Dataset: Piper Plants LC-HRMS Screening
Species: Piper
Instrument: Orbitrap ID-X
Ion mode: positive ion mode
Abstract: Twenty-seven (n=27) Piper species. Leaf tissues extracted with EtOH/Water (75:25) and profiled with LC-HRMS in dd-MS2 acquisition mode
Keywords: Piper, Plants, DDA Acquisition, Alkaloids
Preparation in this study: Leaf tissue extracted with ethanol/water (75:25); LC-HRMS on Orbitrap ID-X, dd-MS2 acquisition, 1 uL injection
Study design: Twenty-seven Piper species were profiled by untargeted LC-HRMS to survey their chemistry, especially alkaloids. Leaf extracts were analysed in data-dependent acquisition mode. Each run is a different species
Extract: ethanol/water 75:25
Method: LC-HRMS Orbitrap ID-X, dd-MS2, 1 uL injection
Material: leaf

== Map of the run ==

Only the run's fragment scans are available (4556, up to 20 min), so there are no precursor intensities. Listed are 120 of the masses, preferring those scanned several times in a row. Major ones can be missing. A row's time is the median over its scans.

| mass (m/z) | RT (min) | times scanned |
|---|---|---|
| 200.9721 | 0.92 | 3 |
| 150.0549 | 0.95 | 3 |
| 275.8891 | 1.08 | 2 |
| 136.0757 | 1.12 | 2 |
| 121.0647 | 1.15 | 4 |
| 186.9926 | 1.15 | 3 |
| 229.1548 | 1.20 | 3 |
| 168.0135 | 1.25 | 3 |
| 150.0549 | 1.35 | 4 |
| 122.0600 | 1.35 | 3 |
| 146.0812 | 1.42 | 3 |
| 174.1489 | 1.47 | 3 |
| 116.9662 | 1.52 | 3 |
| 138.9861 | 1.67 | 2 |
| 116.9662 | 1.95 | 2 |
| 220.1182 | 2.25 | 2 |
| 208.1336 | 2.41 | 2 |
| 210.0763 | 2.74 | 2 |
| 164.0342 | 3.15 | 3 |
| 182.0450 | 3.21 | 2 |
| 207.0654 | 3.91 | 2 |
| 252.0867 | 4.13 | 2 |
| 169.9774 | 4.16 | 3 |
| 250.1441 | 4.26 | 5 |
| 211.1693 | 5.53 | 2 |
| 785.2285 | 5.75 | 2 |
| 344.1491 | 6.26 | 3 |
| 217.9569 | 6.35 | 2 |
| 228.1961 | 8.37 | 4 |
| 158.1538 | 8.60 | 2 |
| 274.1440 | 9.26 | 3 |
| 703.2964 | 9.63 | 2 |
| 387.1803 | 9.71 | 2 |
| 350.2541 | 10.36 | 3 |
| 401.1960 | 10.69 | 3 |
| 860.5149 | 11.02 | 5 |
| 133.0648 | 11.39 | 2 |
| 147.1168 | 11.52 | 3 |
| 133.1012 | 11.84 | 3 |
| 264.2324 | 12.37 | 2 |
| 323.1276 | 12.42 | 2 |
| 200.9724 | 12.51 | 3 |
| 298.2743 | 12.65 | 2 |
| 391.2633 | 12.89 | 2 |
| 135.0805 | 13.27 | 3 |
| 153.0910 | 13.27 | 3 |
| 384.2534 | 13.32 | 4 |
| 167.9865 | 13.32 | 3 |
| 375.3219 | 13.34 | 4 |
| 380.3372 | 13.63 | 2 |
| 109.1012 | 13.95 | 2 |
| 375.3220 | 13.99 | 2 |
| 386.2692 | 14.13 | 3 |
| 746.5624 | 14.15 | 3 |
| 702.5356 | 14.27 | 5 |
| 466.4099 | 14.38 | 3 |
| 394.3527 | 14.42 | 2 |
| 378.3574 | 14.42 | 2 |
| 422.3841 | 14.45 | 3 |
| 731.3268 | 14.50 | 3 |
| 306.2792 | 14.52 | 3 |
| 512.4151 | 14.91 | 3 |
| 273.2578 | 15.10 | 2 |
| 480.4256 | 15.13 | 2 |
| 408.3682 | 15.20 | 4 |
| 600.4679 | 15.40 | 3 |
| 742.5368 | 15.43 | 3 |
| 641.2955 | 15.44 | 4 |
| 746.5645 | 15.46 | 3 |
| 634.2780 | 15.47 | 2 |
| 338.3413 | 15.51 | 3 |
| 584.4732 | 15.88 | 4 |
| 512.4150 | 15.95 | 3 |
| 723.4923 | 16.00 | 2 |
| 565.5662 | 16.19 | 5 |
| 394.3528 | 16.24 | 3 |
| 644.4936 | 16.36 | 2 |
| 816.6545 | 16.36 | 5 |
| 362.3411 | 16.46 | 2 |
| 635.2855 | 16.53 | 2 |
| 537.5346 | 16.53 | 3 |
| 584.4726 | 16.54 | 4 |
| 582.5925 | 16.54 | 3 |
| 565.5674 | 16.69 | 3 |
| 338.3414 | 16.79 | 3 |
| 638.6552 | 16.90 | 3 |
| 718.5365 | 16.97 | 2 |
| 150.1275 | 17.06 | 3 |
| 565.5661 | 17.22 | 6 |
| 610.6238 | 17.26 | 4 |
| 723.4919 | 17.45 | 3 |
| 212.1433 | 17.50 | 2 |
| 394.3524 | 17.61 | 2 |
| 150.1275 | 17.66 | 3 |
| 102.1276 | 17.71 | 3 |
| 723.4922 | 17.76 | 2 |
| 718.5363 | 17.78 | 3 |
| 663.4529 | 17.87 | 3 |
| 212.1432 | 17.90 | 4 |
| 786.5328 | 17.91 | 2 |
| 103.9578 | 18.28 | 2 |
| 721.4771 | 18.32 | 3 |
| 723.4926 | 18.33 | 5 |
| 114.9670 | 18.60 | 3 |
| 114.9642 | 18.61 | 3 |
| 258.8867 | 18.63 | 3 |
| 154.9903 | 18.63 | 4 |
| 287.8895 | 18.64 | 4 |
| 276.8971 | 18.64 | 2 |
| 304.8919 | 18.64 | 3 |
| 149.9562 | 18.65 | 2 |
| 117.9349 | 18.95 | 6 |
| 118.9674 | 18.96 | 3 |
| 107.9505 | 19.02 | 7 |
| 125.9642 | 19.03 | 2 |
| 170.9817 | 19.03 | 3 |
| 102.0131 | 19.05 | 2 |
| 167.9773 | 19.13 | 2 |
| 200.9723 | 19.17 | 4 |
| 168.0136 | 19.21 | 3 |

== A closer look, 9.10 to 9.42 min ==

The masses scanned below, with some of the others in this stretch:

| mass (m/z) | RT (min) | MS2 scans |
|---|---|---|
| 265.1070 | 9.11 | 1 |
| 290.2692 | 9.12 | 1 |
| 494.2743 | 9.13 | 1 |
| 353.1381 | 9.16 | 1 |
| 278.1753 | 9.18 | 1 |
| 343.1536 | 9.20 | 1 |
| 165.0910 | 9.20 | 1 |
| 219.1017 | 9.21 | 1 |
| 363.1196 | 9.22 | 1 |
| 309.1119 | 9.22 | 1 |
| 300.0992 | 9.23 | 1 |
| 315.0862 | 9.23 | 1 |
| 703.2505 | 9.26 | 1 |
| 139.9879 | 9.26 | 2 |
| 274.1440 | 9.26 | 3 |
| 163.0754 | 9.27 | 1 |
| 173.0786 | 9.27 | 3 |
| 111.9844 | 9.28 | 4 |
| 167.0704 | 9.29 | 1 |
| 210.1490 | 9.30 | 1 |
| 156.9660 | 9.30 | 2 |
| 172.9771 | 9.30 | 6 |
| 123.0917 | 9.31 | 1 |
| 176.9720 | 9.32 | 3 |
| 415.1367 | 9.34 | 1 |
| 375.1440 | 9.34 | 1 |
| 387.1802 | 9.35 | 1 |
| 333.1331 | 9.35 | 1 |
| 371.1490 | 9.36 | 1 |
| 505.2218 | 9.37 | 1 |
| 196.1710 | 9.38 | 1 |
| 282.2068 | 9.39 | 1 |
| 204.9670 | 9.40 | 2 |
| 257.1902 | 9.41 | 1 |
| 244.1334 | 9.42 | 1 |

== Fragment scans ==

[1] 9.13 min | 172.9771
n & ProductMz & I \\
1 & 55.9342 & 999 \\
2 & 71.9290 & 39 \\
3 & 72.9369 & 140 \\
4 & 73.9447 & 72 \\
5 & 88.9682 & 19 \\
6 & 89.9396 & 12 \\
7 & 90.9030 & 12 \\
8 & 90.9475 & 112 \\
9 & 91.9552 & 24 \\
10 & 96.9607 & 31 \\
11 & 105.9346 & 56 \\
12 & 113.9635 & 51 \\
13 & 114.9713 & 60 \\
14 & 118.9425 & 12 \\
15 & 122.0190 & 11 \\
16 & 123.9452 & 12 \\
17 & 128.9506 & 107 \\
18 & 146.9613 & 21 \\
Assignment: Reads as inorganic or metal-containing ion. (p = 0.80)

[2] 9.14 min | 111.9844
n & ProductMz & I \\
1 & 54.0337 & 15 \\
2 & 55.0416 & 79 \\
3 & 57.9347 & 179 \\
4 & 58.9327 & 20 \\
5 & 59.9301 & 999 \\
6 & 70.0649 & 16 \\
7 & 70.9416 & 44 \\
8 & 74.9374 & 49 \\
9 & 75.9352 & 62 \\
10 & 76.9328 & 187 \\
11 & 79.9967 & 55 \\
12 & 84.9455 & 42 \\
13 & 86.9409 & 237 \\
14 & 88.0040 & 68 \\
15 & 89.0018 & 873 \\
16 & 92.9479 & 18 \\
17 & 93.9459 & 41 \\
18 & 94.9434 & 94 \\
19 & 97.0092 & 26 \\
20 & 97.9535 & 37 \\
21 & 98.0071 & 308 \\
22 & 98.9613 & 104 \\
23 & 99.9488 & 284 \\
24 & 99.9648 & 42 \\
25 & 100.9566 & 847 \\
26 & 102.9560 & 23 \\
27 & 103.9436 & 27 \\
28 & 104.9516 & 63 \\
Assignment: Reads as inorganic or metal-containing ion. (p = 0.80)

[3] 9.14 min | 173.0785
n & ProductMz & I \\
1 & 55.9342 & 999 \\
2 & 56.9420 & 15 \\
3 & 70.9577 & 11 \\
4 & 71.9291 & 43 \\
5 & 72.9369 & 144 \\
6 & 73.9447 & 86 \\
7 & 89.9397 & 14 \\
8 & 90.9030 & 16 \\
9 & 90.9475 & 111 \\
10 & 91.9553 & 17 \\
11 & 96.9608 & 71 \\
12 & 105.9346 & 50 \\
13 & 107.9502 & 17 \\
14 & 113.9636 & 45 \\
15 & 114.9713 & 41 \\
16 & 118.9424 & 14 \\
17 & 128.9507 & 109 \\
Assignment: Reads as inorganic or metal-containing ion. (p = 0.80)

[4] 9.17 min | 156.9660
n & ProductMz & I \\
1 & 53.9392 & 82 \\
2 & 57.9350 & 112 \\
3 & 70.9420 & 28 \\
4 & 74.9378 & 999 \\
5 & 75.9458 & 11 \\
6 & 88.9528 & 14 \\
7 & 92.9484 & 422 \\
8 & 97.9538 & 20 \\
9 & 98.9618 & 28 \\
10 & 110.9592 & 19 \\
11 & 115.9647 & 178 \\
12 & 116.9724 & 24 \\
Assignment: Reads as inorganic or metal-containing ion. (p = 0.80)

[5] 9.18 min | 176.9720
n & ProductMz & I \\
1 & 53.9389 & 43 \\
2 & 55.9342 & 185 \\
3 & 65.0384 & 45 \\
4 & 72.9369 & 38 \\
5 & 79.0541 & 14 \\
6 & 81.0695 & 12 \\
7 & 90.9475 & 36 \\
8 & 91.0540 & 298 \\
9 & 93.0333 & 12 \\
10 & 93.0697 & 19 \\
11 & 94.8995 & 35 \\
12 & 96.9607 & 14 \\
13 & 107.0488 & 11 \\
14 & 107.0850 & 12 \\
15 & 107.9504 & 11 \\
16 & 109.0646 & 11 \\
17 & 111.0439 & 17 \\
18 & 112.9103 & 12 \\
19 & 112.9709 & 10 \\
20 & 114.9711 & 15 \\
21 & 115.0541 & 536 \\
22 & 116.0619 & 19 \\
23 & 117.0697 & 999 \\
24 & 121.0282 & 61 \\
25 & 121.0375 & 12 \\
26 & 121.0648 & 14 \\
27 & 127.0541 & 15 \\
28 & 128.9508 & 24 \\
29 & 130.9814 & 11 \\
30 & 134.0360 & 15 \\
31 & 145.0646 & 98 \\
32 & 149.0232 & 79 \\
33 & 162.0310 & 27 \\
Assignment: Reads as inorganic or metal-containing ion. This scan alone may not settle the call. (p = 0.78)

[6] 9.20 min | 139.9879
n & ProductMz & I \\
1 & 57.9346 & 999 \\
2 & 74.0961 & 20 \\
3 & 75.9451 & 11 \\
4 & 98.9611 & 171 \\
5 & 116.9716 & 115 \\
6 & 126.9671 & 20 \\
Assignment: Reads as inorganic or metal-containing ion. (p = 0.80)

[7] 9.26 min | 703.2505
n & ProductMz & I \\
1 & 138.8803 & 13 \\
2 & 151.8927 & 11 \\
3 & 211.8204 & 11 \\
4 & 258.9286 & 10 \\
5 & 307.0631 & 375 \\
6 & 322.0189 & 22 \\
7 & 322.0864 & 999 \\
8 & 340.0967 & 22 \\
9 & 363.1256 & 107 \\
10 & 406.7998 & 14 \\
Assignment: [2M+Na]+ of C20H20O5; a weak lead is Burchellin, C=CCC12C=C(OC)C(=O)C=C1OC(c1ccc3c(c1)OCO3)C2C or something close to it. This ion alone may not settle the call. (p = 0.54).
Peak assignments: 307.0631: C9H16NaO10+ | 363.1256: C13H24NaO10+

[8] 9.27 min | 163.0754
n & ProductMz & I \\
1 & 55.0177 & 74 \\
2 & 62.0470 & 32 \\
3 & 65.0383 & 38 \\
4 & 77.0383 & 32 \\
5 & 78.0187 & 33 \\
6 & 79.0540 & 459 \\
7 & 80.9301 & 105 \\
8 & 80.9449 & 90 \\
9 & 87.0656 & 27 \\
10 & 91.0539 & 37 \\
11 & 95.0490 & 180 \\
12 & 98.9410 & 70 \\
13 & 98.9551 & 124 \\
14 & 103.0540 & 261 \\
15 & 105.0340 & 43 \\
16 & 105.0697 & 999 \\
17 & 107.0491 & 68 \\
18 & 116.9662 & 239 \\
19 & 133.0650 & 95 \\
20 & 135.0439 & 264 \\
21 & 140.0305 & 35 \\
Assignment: Composition C10H11O2+; not identified further. (p = 1.00).
Ranked candidates for C10H12O3 [M+H-H2O]+: 1-(3,4-Methylenedioxyphenyl)-propane-1-ol, CCC(O)c1ccc2c(c1)OCO2: 0.18 | something else: 0.82
Peak assignments: 55.0177: C3H3O+ | 79.0540: C6H7+ (loss of C4H4O2) | 95.0490: C6H7O+ (loss of C4H4O) | 103.0540: C8H7+ (loss of C2H4O2) | 105.0340: C7H5O+ (loss of C3H6O) | 105.0697: C8H9+ (loss of C2H2O2) | 107.0491: C7H7O+ (loss of C3H4O) | 133.0650: C9H9O+ (loss of CH2O) | 135.0439: C8H7O2+ (loss of C2H4)

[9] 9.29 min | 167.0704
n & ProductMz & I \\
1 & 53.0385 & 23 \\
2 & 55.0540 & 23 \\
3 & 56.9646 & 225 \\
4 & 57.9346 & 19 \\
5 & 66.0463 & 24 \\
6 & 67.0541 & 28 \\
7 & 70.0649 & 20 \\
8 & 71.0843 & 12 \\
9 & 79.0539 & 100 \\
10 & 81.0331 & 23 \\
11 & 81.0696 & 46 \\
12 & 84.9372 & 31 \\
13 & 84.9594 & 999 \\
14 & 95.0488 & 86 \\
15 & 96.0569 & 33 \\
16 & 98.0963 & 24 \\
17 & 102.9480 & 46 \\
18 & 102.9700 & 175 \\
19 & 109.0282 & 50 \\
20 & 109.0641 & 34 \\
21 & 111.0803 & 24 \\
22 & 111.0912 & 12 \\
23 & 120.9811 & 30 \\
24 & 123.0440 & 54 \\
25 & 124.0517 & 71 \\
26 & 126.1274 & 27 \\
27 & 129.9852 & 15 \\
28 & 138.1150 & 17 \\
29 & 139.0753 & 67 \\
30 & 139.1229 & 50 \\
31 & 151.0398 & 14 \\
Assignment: Probably not a sample metabolite as such: calcium adduct ion, CaC3H15N2O3+. (p = 0.54)

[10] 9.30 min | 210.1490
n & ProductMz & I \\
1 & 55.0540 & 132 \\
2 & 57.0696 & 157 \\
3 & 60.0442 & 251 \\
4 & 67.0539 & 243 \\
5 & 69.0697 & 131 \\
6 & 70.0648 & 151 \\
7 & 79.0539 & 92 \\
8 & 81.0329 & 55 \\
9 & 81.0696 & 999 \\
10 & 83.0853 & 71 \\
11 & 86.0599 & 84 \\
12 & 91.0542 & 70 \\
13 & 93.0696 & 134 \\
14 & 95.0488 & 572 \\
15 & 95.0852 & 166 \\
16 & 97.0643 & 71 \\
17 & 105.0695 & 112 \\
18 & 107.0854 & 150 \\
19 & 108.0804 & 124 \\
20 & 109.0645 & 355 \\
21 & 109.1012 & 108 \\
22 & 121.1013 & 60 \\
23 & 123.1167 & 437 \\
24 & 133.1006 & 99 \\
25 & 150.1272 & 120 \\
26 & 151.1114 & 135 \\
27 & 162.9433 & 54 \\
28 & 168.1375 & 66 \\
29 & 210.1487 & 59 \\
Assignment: Composition C12H20NO2+; not identified further. (p = 1.00).
Peak assignments: 55.0540: C4H7+ | 57.0696: C4H9+ | 60.0442: C2H6NO+ | 67.0539: C5H7+ | 69.0697: C5H9+ | 70.0648: C4H8N+ | 79.0539: C6H7+ | 81.0329: C5H5O+ | 81.0696: C6H9+ | 83.0853: C6H11+ | 86.0599: C4H8NO+ | 91.0542: C7H7+ | 93.0696: C7H9+ | 95.0488: C6H7O+ | 95.0852: C7H11+ | 97.0643: C6H9O+ | 105.0695: C8H9+ | 107.0854: C8H11+ | 108.0804: C7H10N+ | 109.0645: C7H9O+ | 109.1012: C8H13+ | 121.1013: C9H13+ (loss of C3H7NO2) | 123.1167: C9H15+ (loss of C3H5NO2) | 133.1006: C10H13+ (loss of C2H7NO2) | 150.1272: C10H16N+ (loss of C2H4O2) | 151.1114: C10H15O+ (loss of C2H5NO) | 168.1375: C10H18NO+ (loss of C2H2O) | 210.1487: C12H20NO2+ (precursor)

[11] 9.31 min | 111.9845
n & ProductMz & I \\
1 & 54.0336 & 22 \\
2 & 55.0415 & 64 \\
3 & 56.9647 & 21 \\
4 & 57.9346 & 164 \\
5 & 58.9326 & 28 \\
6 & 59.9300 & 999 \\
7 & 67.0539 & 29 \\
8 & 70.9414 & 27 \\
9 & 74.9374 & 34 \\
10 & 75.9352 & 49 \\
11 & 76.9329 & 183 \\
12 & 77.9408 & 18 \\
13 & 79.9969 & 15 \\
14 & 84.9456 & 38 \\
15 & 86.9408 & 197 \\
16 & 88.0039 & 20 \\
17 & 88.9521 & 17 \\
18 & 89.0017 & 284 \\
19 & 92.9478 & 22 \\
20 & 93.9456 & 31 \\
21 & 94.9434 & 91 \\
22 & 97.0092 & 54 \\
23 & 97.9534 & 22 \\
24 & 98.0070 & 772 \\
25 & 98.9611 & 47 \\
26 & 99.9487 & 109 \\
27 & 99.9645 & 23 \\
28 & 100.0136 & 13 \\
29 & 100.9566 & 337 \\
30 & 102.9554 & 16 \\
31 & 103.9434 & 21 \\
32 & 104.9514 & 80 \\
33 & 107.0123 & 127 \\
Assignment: Reads as inorganic or metal-containing ion. (p = 0.80)

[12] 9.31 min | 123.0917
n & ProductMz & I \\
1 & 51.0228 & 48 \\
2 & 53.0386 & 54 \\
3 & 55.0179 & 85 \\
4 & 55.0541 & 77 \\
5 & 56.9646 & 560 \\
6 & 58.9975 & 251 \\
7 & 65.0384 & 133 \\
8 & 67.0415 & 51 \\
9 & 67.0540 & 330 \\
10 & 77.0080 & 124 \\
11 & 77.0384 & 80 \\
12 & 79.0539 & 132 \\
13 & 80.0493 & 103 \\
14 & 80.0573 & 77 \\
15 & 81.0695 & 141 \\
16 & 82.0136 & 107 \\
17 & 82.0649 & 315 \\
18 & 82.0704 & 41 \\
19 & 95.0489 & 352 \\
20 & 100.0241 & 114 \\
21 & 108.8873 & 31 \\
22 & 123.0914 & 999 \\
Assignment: Low-mass fragments fit 82.0649 C5H8N+, 81.0695 C6H9+, 80.0493 C5H6N+, 79.0539 C6H7+, 77.0384 C6H5+, 67.0540 C5H7+, 65.0384 C5H5+, 55.0541 C4H7+, 53.0386 C4H5+, 51.0228 C4H3+.

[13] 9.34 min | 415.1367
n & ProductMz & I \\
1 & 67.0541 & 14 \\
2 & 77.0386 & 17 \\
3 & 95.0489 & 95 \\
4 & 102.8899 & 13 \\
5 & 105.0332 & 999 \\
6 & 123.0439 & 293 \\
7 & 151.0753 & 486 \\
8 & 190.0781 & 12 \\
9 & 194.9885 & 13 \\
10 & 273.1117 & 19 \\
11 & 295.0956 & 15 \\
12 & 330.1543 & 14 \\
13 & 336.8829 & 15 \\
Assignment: Ion C20H24NaO8+, likely [M+Na]+ of C20H24O8; structure open. (p = 0.86). Class: Benzene and substituted derivatives.
Ranked candidates for C20H24O8 [M+Na]+: CCOC1C=CC(OC(C)=O)C(OC(C)=O)C1(O)COC(=O)c1ccccc1: 0.46 | something else: 0.54
Peak assignments: 95.0489: C6H7O+ | 105.0332: C7H5O+ | 123.0439: C7H7O2+ | 151.0753: C9H11O2+

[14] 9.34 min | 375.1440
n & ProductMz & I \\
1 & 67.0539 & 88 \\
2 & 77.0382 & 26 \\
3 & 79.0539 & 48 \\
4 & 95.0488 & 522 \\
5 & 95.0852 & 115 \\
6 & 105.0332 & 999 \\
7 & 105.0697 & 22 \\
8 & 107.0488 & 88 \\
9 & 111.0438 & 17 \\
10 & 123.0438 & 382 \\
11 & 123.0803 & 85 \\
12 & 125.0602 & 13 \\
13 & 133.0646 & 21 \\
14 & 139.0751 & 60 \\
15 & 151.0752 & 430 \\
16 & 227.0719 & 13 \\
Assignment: Appears at about the same time as scan 13, and together they fit one molecule, C20H24O8, as [M+Na]+ there and [M+H-H2O]+ here. That would make the ion C20H23O7+.
Ranked candidates for C20H24O8 [M+H-H2O]+: CCOC1C=CC(OC(C)=O)C(OC(C)=O)C1(O)COC(=O)c1ccccc1: 0.28 | something else: 0.72
Peak assignments: 67.0539: C5H7+ | 79.0539: C6H7+ | 95.0488: C6H7O+ | 95.0852: C7H11+ | 105.0332: C7H5O+ | 107.0488: C7H7O+ | 123.0438: C7H7O2+ | 123.0803: C8H11O+ | 139.0751: C8H11O2+ | 151.0752: C9H11O2+

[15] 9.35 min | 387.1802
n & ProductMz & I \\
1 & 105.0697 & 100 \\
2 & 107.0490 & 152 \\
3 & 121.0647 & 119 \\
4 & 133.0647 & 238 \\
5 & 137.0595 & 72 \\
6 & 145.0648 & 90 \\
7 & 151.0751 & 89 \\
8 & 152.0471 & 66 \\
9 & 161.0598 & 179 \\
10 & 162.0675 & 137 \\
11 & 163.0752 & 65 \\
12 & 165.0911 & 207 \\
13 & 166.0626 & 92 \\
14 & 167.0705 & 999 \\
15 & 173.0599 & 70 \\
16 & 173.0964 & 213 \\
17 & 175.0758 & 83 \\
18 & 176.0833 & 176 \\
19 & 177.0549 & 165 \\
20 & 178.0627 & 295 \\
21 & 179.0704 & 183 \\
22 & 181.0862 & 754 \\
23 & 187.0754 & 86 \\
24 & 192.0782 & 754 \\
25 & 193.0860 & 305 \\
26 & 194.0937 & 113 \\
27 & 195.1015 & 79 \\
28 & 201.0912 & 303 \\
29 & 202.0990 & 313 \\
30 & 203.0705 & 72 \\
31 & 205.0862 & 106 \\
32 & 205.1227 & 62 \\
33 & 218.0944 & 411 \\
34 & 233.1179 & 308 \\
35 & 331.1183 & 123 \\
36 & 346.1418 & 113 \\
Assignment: Ion C22H27O6+, likely [M+H]+ of C22H26O6; structure open. (p = 0.82).
Peak assignments: 105.0697: C8H9+ | 107.0490: C7H7O+ | 121.0647: C8H9O+ | 133.0647: C9H9O+ | 137.0595: C8H9O2+ | 145.0648: C10H9O+ | 151.0751: C9H11O2+ | 161.0598: C10H9O2+ | 162.0675: C10H10O2+• | 163.0752: C10H11O2+ | 165.0911: C10H13O2+ | 167.0705: C9H11O3+ | 173.0599: C11H9O2+ | 173.0964: C12H13O+ | 175.0758: C11H11O2+ | 176.0833: C11H12O2+• | 177.0549: C10H9O3+ | 178.0627: C10H10O3+• | 179.0704: C10H11O3+ | 181.0862: C10H13O3+ | 187.0754: C12H11O2+ | 192.0782: C11H12O3+• | 193.0860: C11H13O3+ | 194.0937: C11H14O3+• | 195.1015: C11H15O3+ | 201.0912: C13H13O2+ | 202.0990: C13H14O2+• | 203.0705: C12H11O3+ | 205.0862: C12H13O3+ | 205.1227: C13H17O2+

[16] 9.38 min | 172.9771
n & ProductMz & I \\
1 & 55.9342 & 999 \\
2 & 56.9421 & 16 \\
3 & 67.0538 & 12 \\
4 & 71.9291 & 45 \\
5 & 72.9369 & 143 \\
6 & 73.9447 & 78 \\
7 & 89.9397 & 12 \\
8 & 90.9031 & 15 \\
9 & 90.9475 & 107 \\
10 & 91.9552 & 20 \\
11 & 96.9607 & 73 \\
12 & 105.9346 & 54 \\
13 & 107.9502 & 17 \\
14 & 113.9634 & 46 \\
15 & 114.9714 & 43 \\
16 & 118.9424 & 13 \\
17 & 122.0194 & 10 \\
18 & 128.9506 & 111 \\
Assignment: Reads as inorganic or metal-containing ion. (p = 0.80)

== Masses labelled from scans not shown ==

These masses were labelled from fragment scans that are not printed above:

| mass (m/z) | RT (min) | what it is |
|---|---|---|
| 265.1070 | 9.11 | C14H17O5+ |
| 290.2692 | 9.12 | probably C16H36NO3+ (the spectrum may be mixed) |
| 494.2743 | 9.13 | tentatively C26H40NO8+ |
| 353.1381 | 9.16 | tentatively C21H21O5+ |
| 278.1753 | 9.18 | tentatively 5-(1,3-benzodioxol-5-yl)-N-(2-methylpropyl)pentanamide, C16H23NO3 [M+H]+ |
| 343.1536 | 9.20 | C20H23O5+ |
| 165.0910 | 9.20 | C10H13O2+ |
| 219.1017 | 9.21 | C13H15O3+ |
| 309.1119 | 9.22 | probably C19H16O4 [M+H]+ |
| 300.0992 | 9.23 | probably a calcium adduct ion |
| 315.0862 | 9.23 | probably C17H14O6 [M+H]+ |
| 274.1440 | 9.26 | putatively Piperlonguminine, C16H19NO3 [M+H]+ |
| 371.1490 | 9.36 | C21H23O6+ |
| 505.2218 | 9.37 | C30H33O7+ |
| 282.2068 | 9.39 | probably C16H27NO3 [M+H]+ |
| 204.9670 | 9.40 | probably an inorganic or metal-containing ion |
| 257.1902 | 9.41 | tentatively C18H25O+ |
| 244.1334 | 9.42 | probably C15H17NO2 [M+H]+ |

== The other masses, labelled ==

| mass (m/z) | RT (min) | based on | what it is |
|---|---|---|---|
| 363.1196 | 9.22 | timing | probably [M+Na]+ of the molecule that gives 703.2505 (tentatively Burchellin or an isomer) |
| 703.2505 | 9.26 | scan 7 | tentatively Burchellin or an isomer, C20H20O5 [2M+Na]+ |
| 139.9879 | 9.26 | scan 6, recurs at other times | probably an inorganic or metal-containing ion (perhaps background, or a peak's tail) |
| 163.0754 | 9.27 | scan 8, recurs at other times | C10H11O2+ (perhaps background, or a peak's tail) |
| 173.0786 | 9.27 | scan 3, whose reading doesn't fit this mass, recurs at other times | unlabelled (perhaps background, or a peak's tail) |
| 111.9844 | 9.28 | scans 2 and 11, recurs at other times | probably an inorganic or metal-containing ion (perhaps background, or a peak's tail) |
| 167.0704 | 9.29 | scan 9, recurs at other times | probably a calcium adduct ion (perhaps background, or a peak's tail) |
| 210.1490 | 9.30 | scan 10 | C12H20NO2+ |
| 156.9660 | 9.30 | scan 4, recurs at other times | probably an inorganic or metal-containing ion (perhaps background, or a peak's tail) |
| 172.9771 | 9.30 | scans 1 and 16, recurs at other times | probably an inorganic or metal-containing ion (perhaps background, or a peak's tail) |
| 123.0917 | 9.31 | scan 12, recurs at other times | unlabelled (perhaps background, or a peak's tail) |
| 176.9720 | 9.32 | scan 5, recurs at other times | probably an inorganic or metal-containing ion (perhaps background, or a peak's tail) |
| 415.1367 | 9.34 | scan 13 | probably C20H24O8 [M+Na]+ |
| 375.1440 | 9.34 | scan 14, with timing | probably [M+H-H2O]+ of the molecule that gives 415.1367 (C20H24O8) |
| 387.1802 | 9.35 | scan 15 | probably C22H26O6 [M+H]+ |
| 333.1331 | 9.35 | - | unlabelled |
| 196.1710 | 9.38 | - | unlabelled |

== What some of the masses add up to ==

- At 9.26 min, 2 masses probably come from one molecule, tentatively Burchellin or an isomer (C20H20O5): 703.2505 [2M+Na]+ and 363.1196 [M+Na]+.
- At 9.34 min, 2 masses probably come from one molecule, C20H24O8: 415.1367 [M+Na]+ and 375.1440 [M+H-H2O]+.